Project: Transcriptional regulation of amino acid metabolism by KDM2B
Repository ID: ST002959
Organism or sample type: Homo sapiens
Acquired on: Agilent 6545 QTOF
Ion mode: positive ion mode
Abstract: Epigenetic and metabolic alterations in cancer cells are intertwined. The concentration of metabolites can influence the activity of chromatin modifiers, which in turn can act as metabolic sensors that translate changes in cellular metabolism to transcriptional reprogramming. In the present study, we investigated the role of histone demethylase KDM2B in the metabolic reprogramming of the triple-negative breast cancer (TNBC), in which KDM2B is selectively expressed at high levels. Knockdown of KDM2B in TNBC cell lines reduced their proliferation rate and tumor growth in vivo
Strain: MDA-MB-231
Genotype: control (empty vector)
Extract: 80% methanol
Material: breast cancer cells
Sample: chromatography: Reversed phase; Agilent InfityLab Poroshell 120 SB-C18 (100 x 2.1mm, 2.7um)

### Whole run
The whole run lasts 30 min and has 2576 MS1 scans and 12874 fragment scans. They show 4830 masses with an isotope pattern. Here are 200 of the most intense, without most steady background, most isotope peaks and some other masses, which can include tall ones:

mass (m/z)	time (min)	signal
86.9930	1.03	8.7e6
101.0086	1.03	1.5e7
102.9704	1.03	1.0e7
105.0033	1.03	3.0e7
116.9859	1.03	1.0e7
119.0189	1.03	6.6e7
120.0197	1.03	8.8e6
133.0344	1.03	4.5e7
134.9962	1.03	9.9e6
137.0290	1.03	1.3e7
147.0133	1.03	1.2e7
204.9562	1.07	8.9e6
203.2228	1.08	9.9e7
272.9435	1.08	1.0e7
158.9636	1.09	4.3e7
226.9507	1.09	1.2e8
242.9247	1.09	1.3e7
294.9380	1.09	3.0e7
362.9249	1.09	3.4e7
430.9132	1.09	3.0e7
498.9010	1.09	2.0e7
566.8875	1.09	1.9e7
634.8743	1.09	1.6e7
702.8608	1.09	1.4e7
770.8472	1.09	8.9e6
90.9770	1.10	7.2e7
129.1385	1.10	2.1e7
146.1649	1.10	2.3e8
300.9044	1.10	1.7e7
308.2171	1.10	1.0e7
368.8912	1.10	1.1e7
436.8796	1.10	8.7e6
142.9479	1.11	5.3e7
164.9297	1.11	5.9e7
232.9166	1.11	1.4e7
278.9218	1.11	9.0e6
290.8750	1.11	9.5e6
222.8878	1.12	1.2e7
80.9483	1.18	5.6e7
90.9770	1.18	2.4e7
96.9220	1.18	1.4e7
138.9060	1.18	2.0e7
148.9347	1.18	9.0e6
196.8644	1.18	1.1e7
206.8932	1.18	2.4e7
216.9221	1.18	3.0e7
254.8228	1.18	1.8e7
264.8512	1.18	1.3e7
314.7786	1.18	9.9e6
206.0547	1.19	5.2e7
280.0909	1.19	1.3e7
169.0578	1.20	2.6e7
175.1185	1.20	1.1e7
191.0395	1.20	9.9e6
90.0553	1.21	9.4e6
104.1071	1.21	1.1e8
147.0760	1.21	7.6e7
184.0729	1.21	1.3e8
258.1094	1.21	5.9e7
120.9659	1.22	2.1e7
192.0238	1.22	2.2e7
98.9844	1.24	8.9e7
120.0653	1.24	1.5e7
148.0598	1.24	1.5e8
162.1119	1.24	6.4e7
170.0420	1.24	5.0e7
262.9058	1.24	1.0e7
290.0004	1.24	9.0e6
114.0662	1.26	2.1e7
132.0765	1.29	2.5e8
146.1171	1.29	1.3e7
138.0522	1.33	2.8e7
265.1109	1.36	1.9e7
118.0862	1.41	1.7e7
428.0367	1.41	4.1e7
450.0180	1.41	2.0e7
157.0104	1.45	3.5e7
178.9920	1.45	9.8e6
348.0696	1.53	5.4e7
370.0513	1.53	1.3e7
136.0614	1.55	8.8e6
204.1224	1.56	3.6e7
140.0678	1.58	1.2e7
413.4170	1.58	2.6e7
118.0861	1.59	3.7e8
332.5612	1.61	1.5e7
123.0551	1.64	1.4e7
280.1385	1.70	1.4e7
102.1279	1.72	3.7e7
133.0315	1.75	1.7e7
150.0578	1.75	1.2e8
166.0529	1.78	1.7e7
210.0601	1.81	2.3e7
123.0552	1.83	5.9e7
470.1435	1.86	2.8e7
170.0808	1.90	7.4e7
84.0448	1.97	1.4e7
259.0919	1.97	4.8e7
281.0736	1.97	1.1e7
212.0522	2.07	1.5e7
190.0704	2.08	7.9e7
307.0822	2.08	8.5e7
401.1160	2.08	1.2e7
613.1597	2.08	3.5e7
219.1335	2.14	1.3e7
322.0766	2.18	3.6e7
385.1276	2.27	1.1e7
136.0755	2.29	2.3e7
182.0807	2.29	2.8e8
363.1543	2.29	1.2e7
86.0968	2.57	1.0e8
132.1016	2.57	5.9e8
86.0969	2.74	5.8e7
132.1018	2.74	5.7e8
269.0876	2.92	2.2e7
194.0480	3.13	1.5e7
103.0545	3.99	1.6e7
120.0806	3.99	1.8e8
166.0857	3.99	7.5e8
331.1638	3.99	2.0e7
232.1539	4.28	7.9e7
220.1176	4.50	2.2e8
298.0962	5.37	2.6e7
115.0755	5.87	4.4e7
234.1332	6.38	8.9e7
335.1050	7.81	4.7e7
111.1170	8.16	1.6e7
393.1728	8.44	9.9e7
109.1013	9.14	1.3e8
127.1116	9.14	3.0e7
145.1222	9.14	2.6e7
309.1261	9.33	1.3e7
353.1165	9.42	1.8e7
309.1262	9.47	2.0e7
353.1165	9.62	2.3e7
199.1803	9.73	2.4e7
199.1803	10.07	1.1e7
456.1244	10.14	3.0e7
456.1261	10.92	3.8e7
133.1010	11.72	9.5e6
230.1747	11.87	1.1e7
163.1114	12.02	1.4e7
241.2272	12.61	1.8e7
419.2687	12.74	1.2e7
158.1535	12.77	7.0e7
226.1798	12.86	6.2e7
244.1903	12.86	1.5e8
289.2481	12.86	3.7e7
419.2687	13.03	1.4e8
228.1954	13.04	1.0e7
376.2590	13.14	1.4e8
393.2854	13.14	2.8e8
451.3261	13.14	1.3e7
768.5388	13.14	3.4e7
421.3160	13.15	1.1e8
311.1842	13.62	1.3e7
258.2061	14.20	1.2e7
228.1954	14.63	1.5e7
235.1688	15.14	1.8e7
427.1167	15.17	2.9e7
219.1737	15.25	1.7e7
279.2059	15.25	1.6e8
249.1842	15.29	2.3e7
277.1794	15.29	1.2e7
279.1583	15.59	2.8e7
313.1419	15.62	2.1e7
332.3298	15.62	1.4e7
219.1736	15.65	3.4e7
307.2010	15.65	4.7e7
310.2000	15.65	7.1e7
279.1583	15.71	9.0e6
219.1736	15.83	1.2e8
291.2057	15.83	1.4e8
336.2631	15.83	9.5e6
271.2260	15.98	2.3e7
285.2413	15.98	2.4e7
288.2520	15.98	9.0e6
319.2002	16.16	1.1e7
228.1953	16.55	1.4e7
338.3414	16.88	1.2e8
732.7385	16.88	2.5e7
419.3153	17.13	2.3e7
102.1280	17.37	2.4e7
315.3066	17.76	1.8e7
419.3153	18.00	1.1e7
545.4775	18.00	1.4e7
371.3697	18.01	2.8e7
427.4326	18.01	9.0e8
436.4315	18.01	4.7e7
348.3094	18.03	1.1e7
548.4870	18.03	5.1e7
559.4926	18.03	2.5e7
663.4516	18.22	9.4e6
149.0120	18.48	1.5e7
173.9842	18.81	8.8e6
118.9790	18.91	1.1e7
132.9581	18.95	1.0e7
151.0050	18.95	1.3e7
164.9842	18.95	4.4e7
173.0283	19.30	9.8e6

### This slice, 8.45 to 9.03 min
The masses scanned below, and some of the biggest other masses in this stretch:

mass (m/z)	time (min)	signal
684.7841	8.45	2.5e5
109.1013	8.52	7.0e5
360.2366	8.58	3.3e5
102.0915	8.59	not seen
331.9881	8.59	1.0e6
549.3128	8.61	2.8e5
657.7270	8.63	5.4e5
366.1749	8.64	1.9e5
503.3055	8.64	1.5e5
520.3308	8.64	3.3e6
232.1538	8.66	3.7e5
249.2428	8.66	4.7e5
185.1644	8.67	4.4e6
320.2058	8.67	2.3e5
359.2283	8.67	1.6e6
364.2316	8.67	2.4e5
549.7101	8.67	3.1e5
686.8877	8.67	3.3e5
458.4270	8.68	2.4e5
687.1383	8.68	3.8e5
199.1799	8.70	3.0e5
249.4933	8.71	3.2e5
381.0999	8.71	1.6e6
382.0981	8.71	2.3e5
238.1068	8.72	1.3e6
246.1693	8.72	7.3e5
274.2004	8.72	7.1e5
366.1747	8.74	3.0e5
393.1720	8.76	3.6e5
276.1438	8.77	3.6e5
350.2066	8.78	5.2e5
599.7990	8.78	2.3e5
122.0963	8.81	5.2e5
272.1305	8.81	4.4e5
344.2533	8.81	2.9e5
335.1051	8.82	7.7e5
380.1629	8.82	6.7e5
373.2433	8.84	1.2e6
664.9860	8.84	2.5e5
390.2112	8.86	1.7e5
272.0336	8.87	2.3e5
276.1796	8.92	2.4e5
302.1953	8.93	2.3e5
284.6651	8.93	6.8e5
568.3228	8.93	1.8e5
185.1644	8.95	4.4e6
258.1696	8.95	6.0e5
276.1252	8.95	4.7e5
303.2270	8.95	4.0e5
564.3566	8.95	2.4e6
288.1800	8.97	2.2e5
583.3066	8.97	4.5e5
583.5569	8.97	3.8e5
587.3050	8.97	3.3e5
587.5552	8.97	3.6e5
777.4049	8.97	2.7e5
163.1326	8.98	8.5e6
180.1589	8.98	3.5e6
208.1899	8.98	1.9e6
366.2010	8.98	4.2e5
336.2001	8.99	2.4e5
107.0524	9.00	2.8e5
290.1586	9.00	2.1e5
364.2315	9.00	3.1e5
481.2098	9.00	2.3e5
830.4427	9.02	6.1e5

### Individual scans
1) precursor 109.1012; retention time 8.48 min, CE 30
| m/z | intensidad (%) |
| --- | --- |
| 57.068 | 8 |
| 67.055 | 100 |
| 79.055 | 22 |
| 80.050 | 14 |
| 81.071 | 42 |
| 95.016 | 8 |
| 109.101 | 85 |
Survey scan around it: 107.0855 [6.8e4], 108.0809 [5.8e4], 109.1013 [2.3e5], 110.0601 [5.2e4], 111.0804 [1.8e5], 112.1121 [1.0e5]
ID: Composition C8H13+; not identified further. Confidence 1.00.
Fragment ions: 67.055 = C5H7+ loss of C3H6; 79.055 = C6H7+ loss of C2H6; 81.071 = C6H9+ loss of C2H4; 109.101 = C8H13+ precursor

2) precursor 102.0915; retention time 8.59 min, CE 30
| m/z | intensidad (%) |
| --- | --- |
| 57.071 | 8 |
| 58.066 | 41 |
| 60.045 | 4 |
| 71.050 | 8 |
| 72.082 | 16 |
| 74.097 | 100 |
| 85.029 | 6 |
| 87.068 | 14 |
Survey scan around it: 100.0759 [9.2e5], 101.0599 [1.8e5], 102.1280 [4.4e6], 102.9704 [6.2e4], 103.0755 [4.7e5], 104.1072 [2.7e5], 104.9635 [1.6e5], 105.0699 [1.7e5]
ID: Composition C5H12NO+; not identified further. Confidence 1.00.
Fragment ions: 57.071 = C4H9+ loss of CH3NO; 58.066 = C3H8N+ loss of C2H4O; 60.045 = C2H6NO+ loss of C3H6; 71.050 = C4H7O+ loss of CH5N; 72.082 = C4H10N+ loss of CH2O; 74.097 = C4H12N+ loss of CO

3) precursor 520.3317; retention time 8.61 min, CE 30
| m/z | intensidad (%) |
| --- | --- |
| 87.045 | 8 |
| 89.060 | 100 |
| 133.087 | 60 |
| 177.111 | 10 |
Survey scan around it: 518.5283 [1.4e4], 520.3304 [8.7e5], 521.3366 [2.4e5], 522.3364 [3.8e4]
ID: [M+NH4]+, C22H46O12, OCCOCCOCCOCCOCCOCCOCCOCCOCCOCCOCCO, undecaethylene glycol [level 2].
Fragment ions: 87.045 = C4H7O2+; 89.060 = C4H9O2+; 133.087 = C6H13O3+

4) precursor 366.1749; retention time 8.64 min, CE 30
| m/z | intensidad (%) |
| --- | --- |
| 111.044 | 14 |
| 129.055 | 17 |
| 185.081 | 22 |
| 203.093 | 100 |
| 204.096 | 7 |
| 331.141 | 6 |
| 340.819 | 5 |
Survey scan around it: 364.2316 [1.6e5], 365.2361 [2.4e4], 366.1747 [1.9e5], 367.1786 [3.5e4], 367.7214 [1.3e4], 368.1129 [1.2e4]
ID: Likely formula C15H24O9 ([M+NH4]+, ion C15H28NO9+). Confidence 0.97.
Ranked candidates for C15H24O9 [M+NH4]+: O=C(O)CCCCC(=O)OCC(CO)OC(=O)CCCCC(=O)O 0.30; O=C(O)CCCCC(=O)OCC(O)COC(=O)CCCCC(=O)O (in silico) 0.10; something else 0.60
Fragment ions: 111.044 = C6H7O2+; 129.055 = C6H9O3+; 185.081 = C9H13O4+; 203.093 = C9H15O5+

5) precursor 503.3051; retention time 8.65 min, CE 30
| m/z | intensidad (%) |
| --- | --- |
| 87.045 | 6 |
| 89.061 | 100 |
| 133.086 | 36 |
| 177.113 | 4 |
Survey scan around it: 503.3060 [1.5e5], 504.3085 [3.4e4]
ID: Appears at about the same time as scan 3, and the two masses fit one molecule, C22H46O12, as [M+NH4]+ there and [M+H]+ here. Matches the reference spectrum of undecaethylene glycol. Formula C22H46O12, ion [M+H]+, structure OCCOCCOCCOCCOCCOCCOCCOCCOCCOCCOCCO.
Fragment ions: 87.045 = C4H7O2+; 89.061 = C4H9O2+; 133.086 = C6H13O3+; 177.113 = C8H17O4+

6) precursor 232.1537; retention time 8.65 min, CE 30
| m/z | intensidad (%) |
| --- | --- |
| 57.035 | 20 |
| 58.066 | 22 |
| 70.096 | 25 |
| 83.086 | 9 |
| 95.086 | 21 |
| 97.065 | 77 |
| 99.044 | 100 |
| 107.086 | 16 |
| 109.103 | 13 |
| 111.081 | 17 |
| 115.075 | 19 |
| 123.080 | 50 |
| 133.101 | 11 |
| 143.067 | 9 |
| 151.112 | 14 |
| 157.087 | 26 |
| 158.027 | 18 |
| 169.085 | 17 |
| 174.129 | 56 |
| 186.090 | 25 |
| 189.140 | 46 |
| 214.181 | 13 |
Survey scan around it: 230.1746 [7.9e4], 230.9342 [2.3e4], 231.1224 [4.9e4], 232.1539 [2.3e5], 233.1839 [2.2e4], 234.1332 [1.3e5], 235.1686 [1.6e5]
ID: Composition C11H22NO4+; not identified further. Confidence 0.97.
Fragment ions: 57.035 = C3H5O+; 83.086 = C6H11+; 95.086 = C7H11+; 97.065 = C6H9O+; 99.044 = C5H7O2+; 107.086 = C8H11+; 109.103 = C8H13+; 111.081 = C7H11O+; 115.075 = C6H11O2+; 123.080 = C8H11O+; 133.101 = C10H13+; 151.112 = C10H15O+; 157.087 = C8H13O3+ loss of C3H9NO

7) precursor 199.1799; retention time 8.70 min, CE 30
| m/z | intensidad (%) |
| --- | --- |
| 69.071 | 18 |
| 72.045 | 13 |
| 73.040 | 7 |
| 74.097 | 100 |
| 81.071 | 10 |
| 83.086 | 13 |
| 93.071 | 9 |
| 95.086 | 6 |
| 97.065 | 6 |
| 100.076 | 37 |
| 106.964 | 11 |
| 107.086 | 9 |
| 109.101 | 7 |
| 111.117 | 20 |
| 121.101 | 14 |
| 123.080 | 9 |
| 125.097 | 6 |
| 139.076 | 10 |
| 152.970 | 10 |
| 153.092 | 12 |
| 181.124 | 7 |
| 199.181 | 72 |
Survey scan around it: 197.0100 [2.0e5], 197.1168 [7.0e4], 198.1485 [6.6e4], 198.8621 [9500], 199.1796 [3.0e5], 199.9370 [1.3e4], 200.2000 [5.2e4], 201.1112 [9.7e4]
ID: Likely formula C11H22N2O ([M+H]+, ion C11H23N2O+). Confidence 0.93.
Ranked candidates for C11H22N2O [M+H]+: 3-cyclohexyl-1,1-diethylurea, CCN(CC)C(=O)NC1CCCCC1 0.16; something else 0.84
Fragment ions: 69.071 = C5H9+; 72.045 = C3H6NO+; 73.040 = C2H5N2O+; 74.097 = C4H12N+; 81.071 = C6H9+; 83.086 = C6H11+; 93.071 = C7H9+; 95.086 = C7H11+; 97.065 = C6H9O+; 100.076 = C5H10NO+ loss of C6H13N; 107.086 = C8H11+; 109.101 = C8H13+ loss of C3H10N2O; 111.117 = C8H15+ loss of C3H8N2O; 121.101 = C9H13+; 125.097 = C8H13O+ loss of C3H10N2; 199.181 = C11H23N2O+ precursor

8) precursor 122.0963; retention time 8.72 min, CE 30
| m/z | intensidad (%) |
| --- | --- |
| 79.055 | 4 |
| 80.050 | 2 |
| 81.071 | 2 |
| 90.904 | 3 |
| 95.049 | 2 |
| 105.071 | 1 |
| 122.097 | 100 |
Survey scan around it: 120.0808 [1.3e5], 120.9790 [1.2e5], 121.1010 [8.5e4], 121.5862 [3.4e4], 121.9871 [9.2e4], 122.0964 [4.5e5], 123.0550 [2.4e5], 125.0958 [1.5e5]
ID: Composition C8H12N+; not identified further. Confidence 0.99.
Fragment ions: 79.055 = C6H7+ loss of C2H5N; 80.050 = C5H6N+ loss of C3H6; 81.071 = C6H9+ loss of C2H3N; 105.071 = C8H9+ loss of NH3; 122.097 = C8H12N+ precursor

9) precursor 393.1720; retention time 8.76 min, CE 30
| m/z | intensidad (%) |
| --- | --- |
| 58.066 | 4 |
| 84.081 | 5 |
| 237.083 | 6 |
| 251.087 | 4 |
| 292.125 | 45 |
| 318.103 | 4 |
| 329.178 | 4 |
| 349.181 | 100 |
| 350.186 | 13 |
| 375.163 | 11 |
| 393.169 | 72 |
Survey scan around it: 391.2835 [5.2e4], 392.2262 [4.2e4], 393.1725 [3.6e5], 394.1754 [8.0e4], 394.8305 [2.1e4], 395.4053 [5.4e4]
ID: Neutral formula C19H22F2N4O3 ([M+H]+); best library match Sparfloxacin, SMILES CC1CN(c2c(F)c(N)c3c(=O)c(C(=O)O)cn(C4CC4)c3c2F)CC(C)N1.
Fragment ions: 58.066 = C3H8N+; 84.081 = C5H10N+; 251.087 = C17H12FO+; 292.125 = C18H15FN3+; 329.178 = C18H22FN4O+ loss of CHFO2; 375.163 = C19H21F2N4O2+ loss of H2O

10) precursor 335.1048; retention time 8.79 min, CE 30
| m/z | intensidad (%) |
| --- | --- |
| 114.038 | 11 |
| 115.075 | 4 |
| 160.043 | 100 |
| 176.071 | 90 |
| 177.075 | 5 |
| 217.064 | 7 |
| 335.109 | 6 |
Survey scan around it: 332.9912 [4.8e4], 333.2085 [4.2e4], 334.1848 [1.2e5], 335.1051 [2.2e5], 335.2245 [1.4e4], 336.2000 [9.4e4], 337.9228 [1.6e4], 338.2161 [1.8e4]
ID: C16H18N2O4S, seen as [M+H]+. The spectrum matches Penicillin G, CC1(C)SC2C(NC(=O)Cc3ccccc3)C(=O)N2C1C(=O)O (MSI level 2).
Fragment ions: 114.038 = C5H8NS+; 160.043 = C6H10NO2S+; 176.071 = C10H10NO2+; 335.109 = C16H19N2O4S+ precursor

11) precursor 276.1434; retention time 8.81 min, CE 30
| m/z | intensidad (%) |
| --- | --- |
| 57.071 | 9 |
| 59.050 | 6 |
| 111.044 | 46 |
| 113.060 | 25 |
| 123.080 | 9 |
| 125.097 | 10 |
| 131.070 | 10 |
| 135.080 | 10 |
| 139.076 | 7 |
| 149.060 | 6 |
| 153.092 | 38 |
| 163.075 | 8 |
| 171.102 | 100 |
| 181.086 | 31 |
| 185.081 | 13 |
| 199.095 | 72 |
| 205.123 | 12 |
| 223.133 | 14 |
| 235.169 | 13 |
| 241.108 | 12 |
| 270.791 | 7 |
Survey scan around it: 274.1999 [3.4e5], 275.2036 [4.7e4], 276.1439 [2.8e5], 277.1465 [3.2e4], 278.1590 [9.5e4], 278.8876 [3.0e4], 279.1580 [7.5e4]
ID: Likely formula C12H18O6 ([M+NH4]+, ion C12H22NO6+). Confidence 0.98.
Fragment ions: 57.071 = C4H9+; 59.050 = C3H7O+; 111.044 = C6H7O2+; 113.060 = C6H9O2+; 123.080 = C8H11O+; 125.097 = C8H13O+; 135.080 = C9H11O+; 139.076 = C8H11O2+; 149.060 = C9H9O2+; 153.092 = C9H13O2+; 163.075 = C10H11O2+; 171.102 = C9H15O3+; 181.086 = C10H13O3+; 185.081 = C9H13O4+ loss of C3H9NO2; 241.108 = C12H17O5+ loss of H2O + NH3

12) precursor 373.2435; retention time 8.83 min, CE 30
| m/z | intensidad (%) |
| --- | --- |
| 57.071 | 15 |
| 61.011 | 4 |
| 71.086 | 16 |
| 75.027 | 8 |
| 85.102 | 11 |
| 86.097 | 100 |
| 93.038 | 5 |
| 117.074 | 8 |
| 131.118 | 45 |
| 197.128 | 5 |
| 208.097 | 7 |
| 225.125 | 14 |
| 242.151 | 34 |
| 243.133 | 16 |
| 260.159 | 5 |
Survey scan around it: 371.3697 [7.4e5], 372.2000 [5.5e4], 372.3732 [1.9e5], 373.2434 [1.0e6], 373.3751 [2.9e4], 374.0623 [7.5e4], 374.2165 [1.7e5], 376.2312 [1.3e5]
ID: Likely formula C17H32N4O5 ([M+H]+, ion C17H33N4O5+). Confidence 0.99.
Fragment ions: 57.071 = C4H9+; 71.086 = C5H11+; 85.102 = C6H13+; 86.097 = C5H12N+; 131.118 = C6H15N2O+; 225.125 = C11H17N2O3+; 242.151 = C11H20N3O3+

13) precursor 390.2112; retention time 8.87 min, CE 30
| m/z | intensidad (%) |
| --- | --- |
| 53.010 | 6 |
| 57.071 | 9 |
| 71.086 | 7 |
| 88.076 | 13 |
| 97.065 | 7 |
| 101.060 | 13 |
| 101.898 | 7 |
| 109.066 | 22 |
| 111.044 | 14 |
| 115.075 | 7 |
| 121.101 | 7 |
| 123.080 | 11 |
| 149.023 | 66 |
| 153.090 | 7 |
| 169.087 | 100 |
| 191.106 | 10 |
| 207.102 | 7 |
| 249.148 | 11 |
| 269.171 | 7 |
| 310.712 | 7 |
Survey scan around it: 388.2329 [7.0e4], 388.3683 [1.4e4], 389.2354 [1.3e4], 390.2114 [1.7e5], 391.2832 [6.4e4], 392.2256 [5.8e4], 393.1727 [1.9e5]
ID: Composition C18H32NO8+; not identified further. Confidence 0.91.
Fragment ions: 57.071 = C4H9+; 71.086 = C5H11+; 97.065 = C6H9O+; 101.060 = C5H9O2+; 109.066 = C7H9O+; 111.044 = C6H7O2+; 115.075 = C6H11O2+; 121.101 = C9H13+; 123.080 = C8H11O+; 149.023 = C8H5O3+; 169.087 = C9H13O3+; 207.102 = C12H15O3+

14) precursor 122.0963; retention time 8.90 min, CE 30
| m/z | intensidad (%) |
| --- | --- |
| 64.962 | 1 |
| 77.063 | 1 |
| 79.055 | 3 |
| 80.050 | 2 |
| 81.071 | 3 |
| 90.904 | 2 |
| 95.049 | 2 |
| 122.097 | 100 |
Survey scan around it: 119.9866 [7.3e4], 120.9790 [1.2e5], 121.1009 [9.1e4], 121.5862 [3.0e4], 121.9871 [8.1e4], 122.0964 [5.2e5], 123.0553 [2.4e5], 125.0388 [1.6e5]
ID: Composition C8H12N+; not identified further. Confidence 0.95.
Fragment ions: 79.055 = C6H7+ loss of C2H5N; 80.050 = C5H6N+ loss of C3H6; 81.071 = C6H9+ loss of C2H3N; 122.097 = C8H12N+ precursor

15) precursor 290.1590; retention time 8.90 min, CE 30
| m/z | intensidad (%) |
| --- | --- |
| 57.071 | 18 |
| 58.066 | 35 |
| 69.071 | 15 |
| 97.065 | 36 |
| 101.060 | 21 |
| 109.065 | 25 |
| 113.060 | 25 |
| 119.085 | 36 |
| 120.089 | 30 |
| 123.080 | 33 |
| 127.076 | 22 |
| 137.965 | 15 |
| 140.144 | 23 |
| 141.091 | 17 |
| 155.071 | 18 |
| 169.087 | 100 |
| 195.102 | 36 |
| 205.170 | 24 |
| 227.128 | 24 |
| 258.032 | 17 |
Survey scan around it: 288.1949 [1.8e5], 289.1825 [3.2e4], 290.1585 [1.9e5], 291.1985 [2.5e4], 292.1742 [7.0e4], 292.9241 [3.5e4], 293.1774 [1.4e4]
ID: Ion formula probably C13H24NO6+. Confidence 0.80.
Ranked candidates for C13H23NO6 [M+H]+: diethyl 2-[(2S)-4-methyl-1-nitropentan-2-yl]propanedioate, CCOC(=O)C(C(=O)OCC)C(CC(C)C)C[N+](=O)[O-] 0.34; diethyl 2-(3-methyl-4-nitropentyl)propanedioate, CCOC(=O)C(CCC(C)C(C)[N+](=O)[O-])C(=O)OCC 0.03; something else 0.63
Fragment ions: 57.071 = C4H9+; 69.071 = C5H9+; 97.065 = C6H9O+; 101.060 = C5H9O2+; 109.065 = C7H9O+; 113.060 = C6H9O2+; 119.085 = C9H11+; 123.080 = C8H11O+; 127.076 = C7H11O2+; 140.144 = C9H18N+; 141.091 = C8H13O2+; 155.071 = C8H11O3+; 169.087 = C9H13O3+; 195.102 = C11H15O3+; 227.128 = C12H19O4+ loss of CH5NO2

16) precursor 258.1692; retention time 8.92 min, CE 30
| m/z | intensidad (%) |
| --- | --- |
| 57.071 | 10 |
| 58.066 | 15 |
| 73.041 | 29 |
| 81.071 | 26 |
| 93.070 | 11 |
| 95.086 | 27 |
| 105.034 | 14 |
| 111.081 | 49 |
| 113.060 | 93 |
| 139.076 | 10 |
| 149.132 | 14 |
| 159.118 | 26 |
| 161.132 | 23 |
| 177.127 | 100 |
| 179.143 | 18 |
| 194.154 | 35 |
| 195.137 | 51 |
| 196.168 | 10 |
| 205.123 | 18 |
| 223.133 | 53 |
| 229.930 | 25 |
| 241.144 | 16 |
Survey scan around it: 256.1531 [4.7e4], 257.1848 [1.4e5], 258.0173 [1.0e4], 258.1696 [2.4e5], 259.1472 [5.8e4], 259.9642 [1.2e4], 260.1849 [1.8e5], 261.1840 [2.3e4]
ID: Composition C13H24NO4+; not identified further. Confidence 0.93.
Fragment ions: 57.071 = C4H9+; 81.071 = C6H9+; 93.070 = C7H9+; 95.086 = C7H11+; 105.034 = C7H5O+; 111.081 = C7H11O+; 113.060 = C6H9O2+; 139.076 = C8H11O2+; 149.132 = C11H17+; 159.118 = C12H15+; 194.154 = C12H20NO+ loss of CH2O2 + H2O; 205.123 = C13H17O2+ loss of 2 H2O + NH3; 241.144 = C13H21O4+ loss of NH3

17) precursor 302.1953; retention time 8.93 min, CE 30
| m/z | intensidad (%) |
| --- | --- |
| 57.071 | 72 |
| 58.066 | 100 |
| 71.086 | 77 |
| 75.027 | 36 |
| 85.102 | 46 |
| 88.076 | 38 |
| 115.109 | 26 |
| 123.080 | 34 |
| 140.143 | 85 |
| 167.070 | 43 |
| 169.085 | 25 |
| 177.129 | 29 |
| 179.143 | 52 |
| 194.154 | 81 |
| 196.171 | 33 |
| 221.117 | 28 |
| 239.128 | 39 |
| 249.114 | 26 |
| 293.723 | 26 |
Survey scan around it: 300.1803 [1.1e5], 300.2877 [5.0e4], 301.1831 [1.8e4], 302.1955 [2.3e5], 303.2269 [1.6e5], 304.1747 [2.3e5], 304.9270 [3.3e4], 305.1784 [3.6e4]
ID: Composition C15H28NO5+; not identified further. Confidence 0.92.
Fragment ions: 57.071 = C4H9+; 58.066 = C3H8N+; 71.086 = C5H11+; 85.102 = C6H13+; 88.076 = C4H10NO+; 123.080 = C8H11O+; 177.129 = C12H17O+; 194.154 = C12H20NO+; 196.171 = C12H22NO+; 221.117 = C13H17O3+; 239.128 = C13H19O4+

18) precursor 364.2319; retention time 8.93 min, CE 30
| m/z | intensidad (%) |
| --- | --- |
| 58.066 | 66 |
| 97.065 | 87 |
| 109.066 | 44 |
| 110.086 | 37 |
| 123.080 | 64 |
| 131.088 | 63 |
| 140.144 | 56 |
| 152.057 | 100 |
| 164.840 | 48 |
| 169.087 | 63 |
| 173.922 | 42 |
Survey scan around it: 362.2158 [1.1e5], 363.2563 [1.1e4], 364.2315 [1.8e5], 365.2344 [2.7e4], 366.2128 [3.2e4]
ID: Ion formula probably C17H34NO7+. Another ion of the same compound would help confirm this. Confidence 0.75.
Fragment ions: 58.066 = C3H8N+; 97.065 = C6H9O+; 109.066 = C7H9O+; 123.080 = C8H11O+; 140.144 = C9H18N+; 169.087 = C9H13O3+

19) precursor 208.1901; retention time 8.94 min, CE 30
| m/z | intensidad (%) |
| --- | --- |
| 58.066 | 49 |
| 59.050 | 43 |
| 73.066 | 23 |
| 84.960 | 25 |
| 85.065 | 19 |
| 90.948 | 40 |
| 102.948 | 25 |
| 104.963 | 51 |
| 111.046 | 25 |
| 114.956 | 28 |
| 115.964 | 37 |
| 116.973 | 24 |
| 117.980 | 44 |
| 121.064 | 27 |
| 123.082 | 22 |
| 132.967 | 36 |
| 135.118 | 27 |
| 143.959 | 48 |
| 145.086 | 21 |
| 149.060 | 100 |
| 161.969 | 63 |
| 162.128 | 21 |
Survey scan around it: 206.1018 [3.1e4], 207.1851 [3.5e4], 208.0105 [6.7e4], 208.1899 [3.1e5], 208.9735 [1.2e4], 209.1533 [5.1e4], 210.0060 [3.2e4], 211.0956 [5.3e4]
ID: Ion formula probably C10H26NO3+. Another ion of the same compound would help confirm this. Much of the strong signal is not assigned to this ion.

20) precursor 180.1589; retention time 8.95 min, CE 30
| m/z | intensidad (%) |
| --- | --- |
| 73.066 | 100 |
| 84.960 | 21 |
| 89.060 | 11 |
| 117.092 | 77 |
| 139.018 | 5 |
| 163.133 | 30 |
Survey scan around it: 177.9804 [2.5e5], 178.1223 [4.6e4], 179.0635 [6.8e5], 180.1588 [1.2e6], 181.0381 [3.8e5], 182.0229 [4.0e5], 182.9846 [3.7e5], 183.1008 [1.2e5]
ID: Likely Diethylene glycol diethyl ether, CCOCCOCCOCC (C8H18O3, [M+NH4]+). Confidence 0.75. Likely class: Organooxygen compounds.
Ranked candidates for C8H18O3 [M+NH4]+: Diethylene glycol diethyl ether, CCOCCOCCOCC 0.75; something else 0.25
Fragment ions: 73.066 = C4H9O+; 89.060 = C4H9O2+; 117.092 = C6H13O2+; 163.133 = C8H19O3+ loss of NH3

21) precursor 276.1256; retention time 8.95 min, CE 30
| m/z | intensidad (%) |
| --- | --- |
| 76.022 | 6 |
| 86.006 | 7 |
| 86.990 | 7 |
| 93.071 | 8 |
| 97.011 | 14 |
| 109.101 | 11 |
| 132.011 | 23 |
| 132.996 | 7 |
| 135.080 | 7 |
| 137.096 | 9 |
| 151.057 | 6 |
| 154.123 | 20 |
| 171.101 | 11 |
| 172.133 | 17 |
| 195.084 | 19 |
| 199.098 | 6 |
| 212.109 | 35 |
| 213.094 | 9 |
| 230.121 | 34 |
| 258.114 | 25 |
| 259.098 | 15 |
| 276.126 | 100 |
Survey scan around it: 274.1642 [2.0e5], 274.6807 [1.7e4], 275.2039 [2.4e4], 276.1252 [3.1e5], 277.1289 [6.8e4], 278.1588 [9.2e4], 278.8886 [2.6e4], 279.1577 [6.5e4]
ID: Composition C12H22NO4S+; not identified further. Confidence 1.00.
Fragment ions: 76.022 = C2H6NS+; 86.006 = C3H4NS+; 86.990 = C3H3OS+; 93.071 = C7H9+; 97.011 = C5H5S+; 109.101 = C8H13+; 132.011 = C4H6NO2S+; 132.996 = C4H5O3S+; 135.080 = C9H11O+; 137.096 = C9H13O+; 151.057 = C9H11S+; 154.123 = C9H16NO+; 172.133 = C9H18NO2+; 195.084 = C11H15OS+; 230.121 = C11H20NO2S+ loss of CH2O2; 276.126 = C12H22NO4S+ precursor

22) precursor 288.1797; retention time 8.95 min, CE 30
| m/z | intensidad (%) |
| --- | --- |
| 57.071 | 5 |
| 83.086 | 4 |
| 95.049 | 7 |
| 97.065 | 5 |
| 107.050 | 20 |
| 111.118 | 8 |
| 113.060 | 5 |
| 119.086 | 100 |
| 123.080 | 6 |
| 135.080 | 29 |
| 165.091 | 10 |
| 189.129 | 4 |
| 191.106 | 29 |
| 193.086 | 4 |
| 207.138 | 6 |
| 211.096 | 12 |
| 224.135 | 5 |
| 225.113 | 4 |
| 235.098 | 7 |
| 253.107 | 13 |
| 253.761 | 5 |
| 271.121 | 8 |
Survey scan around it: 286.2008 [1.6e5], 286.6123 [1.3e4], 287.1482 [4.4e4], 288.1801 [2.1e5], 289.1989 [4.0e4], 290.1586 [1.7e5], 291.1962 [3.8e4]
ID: Composition C14H26NO5+; not identified further. Confidence 0.98.
Fragment ions: 57.071 = C4H9+; 83.086 = C6H11+; 95.049 = C6H7O+; 97.065 = C6H9O+; 107.050 = C7H7O+; 111.118 = C8H15+; 113.060 = C6H9O2+; 119.086 = C9H11+; 123.080 = C8H11O+; 135.080 = C9H11O+; 193.086 = C11H13O3+; 207.138 = C13H19O2+; 225.113 = C12H17O4+

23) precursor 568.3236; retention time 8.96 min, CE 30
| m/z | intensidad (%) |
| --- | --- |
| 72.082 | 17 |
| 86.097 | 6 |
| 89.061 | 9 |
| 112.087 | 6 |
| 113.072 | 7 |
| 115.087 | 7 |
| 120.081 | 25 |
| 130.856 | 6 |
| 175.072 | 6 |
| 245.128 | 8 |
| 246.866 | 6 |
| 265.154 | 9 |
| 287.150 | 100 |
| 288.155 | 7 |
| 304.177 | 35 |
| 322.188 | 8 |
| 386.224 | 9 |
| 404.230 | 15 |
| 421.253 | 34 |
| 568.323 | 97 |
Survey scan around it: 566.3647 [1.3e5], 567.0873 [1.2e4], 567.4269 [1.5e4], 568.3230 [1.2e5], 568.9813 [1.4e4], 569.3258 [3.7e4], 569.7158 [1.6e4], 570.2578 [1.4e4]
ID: Likely formula C29H41N7O5 ([M+H]+, ion C29H42N7O5+). Confidence 0.89. Likely class: Polypeptides.
Fragment ions: 72.082 = C4H10N+; 86.097 = C5H12N+; 112.087 = C5H10N3+; 113.072 = C5H9N2O+; 115.087 = C5H11N2O+; 120.081 = C8H10N+; 175.072 = C6H11N2O4+; 287.150 = C15H19N4O2+; 304.177 = C15H22N5O2+; 322.188 = C15H24N5O3+; 386.224 = C25H28N3O+; 404.230 = C20H30N5O4+; 568.323 = C29H42N7O5+ precursor

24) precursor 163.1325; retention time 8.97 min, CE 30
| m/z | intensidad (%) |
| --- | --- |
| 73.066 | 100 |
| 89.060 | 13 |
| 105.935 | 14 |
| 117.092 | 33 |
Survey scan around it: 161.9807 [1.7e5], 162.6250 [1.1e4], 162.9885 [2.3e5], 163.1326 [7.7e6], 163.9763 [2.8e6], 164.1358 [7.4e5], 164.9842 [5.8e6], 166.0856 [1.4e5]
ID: Appears at about the same time as scan 20, and the two masses fit one molecule, C8H18O3, as [M+NH4]+ there and [M+H]+ here. Likely Diethylene glycol diethyl ether, CCOCCOCCOCC (C8H18O3, [M+H]+). Confidence 0.75.
Ranked candidates for C8H18O3 [M+H]+: Diethylene glycol diethyl ether, CCOCCOCCOCC 0.75; 3,3-diethoxybutan-2-ol, CCOC(C)(OCC)C(C)O 0.03; something else 0.22
Fragment ions: 73.066 = C4H9O+ loss of C4H10O2; 89.060 = C4H9O2+ loss of C4H10O; 117.092 = C6H13O2+ loss of C2H6O

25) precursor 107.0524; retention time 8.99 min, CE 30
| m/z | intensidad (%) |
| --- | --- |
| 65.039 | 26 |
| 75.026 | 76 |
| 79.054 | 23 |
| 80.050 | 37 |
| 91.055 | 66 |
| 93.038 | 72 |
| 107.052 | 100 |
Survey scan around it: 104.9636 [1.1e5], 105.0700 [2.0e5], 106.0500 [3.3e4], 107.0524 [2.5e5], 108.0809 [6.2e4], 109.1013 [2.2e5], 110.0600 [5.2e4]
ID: Likely formula C4H10OS ([M+H]+, ion C4H11OS+).

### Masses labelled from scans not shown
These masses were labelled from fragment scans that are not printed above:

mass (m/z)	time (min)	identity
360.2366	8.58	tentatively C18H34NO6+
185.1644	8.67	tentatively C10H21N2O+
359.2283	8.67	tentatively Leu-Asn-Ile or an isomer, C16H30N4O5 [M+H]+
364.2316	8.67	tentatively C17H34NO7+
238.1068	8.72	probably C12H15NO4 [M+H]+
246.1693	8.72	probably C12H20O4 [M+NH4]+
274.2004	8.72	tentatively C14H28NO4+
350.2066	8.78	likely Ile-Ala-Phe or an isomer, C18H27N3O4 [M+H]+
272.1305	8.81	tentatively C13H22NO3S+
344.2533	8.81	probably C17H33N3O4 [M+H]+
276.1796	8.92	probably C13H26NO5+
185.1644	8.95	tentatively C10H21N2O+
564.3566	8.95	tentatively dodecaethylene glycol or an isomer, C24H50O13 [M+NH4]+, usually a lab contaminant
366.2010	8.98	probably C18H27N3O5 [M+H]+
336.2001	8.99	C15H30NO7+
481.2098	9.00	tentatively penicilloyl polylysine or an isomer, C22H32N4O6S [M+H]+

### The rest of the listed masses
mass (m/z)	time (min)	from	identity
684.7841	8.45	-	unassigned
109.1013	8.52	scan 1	C8H13+
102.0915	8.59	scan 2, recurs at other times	C5H12NO+ (not in the survey scan, so doubtful) (perhaps background, or a peak's tail)
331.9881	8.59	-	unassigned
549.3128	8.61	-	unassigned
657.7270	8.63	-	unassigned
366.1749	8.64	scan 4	probably C15H24O9 [M+NH4]+
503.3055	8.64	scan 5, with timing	probably [M+H]+ of the molecule that gives 520.3308 (putatively undecaethylene glycol), usually a lab contaminant
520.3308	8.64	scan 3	putatively undecaethylene glycol, C22H46O12 [M+NH4]+, usually a lab contaminant
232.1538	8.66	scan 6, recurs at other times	C11H22NO4+ (perhaps background, or a peak's tail)
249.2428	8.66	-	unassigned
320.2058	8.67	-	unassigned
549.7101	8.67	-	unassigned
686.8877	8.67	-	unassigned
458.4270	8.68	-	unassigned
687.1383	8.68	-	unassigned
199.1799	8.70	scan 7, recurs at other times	probably C11H22N2O [M+H]+ (perhaps background, or a peak's tail)
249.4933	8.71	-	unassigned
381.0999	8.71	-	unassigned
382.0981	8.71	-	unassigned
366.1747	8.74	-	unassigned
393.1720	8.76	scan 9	putatively Sparfloxacin, C19H22F2N4O3 [M+H]+
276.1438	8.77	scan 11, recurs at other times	probably C12H18O6 [M+NH4]+ (perhaps background, or a peak's tail)
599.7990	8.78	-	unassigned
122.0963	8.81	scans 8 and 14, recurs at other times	C8H12N+ (perhaps background, or a peak's tail)
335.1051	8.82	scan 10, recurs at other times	putatively Penicillin G, C16H18N2O4S [M+H]+ (perhaps background, or a peak's tail)
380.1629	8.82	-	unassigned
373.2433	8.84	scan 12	probably C17H32N4O5 [M+H]+
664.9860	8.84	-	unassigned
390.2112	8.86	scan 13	C18H32NO8+
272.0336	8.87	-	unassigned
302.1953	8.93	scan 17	C15H28NO5+
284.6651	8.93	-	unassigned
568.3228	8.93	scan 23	probably C29H41N7O5 [M+H]+
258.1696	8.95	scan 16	C13H24NO4+
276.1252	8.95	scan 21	C12H22NO4S+
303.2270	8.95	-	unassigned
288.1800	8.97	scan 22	C14H26NO5+
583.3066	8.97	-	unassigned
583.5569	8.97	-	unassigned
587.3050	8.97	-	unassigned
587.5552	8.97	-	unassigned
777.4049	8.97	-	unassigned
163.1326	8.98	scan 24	likely Diethylene glycol diethyl ether, C8H18O3 [M+H]+, usually a lab contaminant
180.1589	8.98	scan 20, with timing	probably [M+NH4]+ of the molecule that gives 163.1326 (likely Diethylene glycol diethyl ether), usually a lab contaminant
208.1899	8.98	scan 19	tentatively C10H26NO3+ (the spectrum may be mixed)
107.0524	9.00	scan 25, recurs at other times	probably C4H10OS [M+H]+ (perhaps background, or a peak's tail)
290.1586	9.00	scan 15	tentatively C13H24NO6+
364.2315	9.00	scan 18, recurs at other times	tentatively C17H34NO7+ (perhaps background, or a peak's tail)
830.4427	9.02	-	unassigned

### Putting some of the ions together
- At 8.64 min, 2 masses probably come from one molecule, putatively undecaethylene glycol (C22H46O12), usually a lab contaminant: 520.3308 [M+NH4]+ and 503.3055 [M+H]+.
- At 8.98 min, 2 masses probably come from one molecule, likely Diethylene glycol diethyl ether (C8H18O3), usually a lab contaminant: 163.1326 [M+H]+ and 180.1589 [M+NH4]+.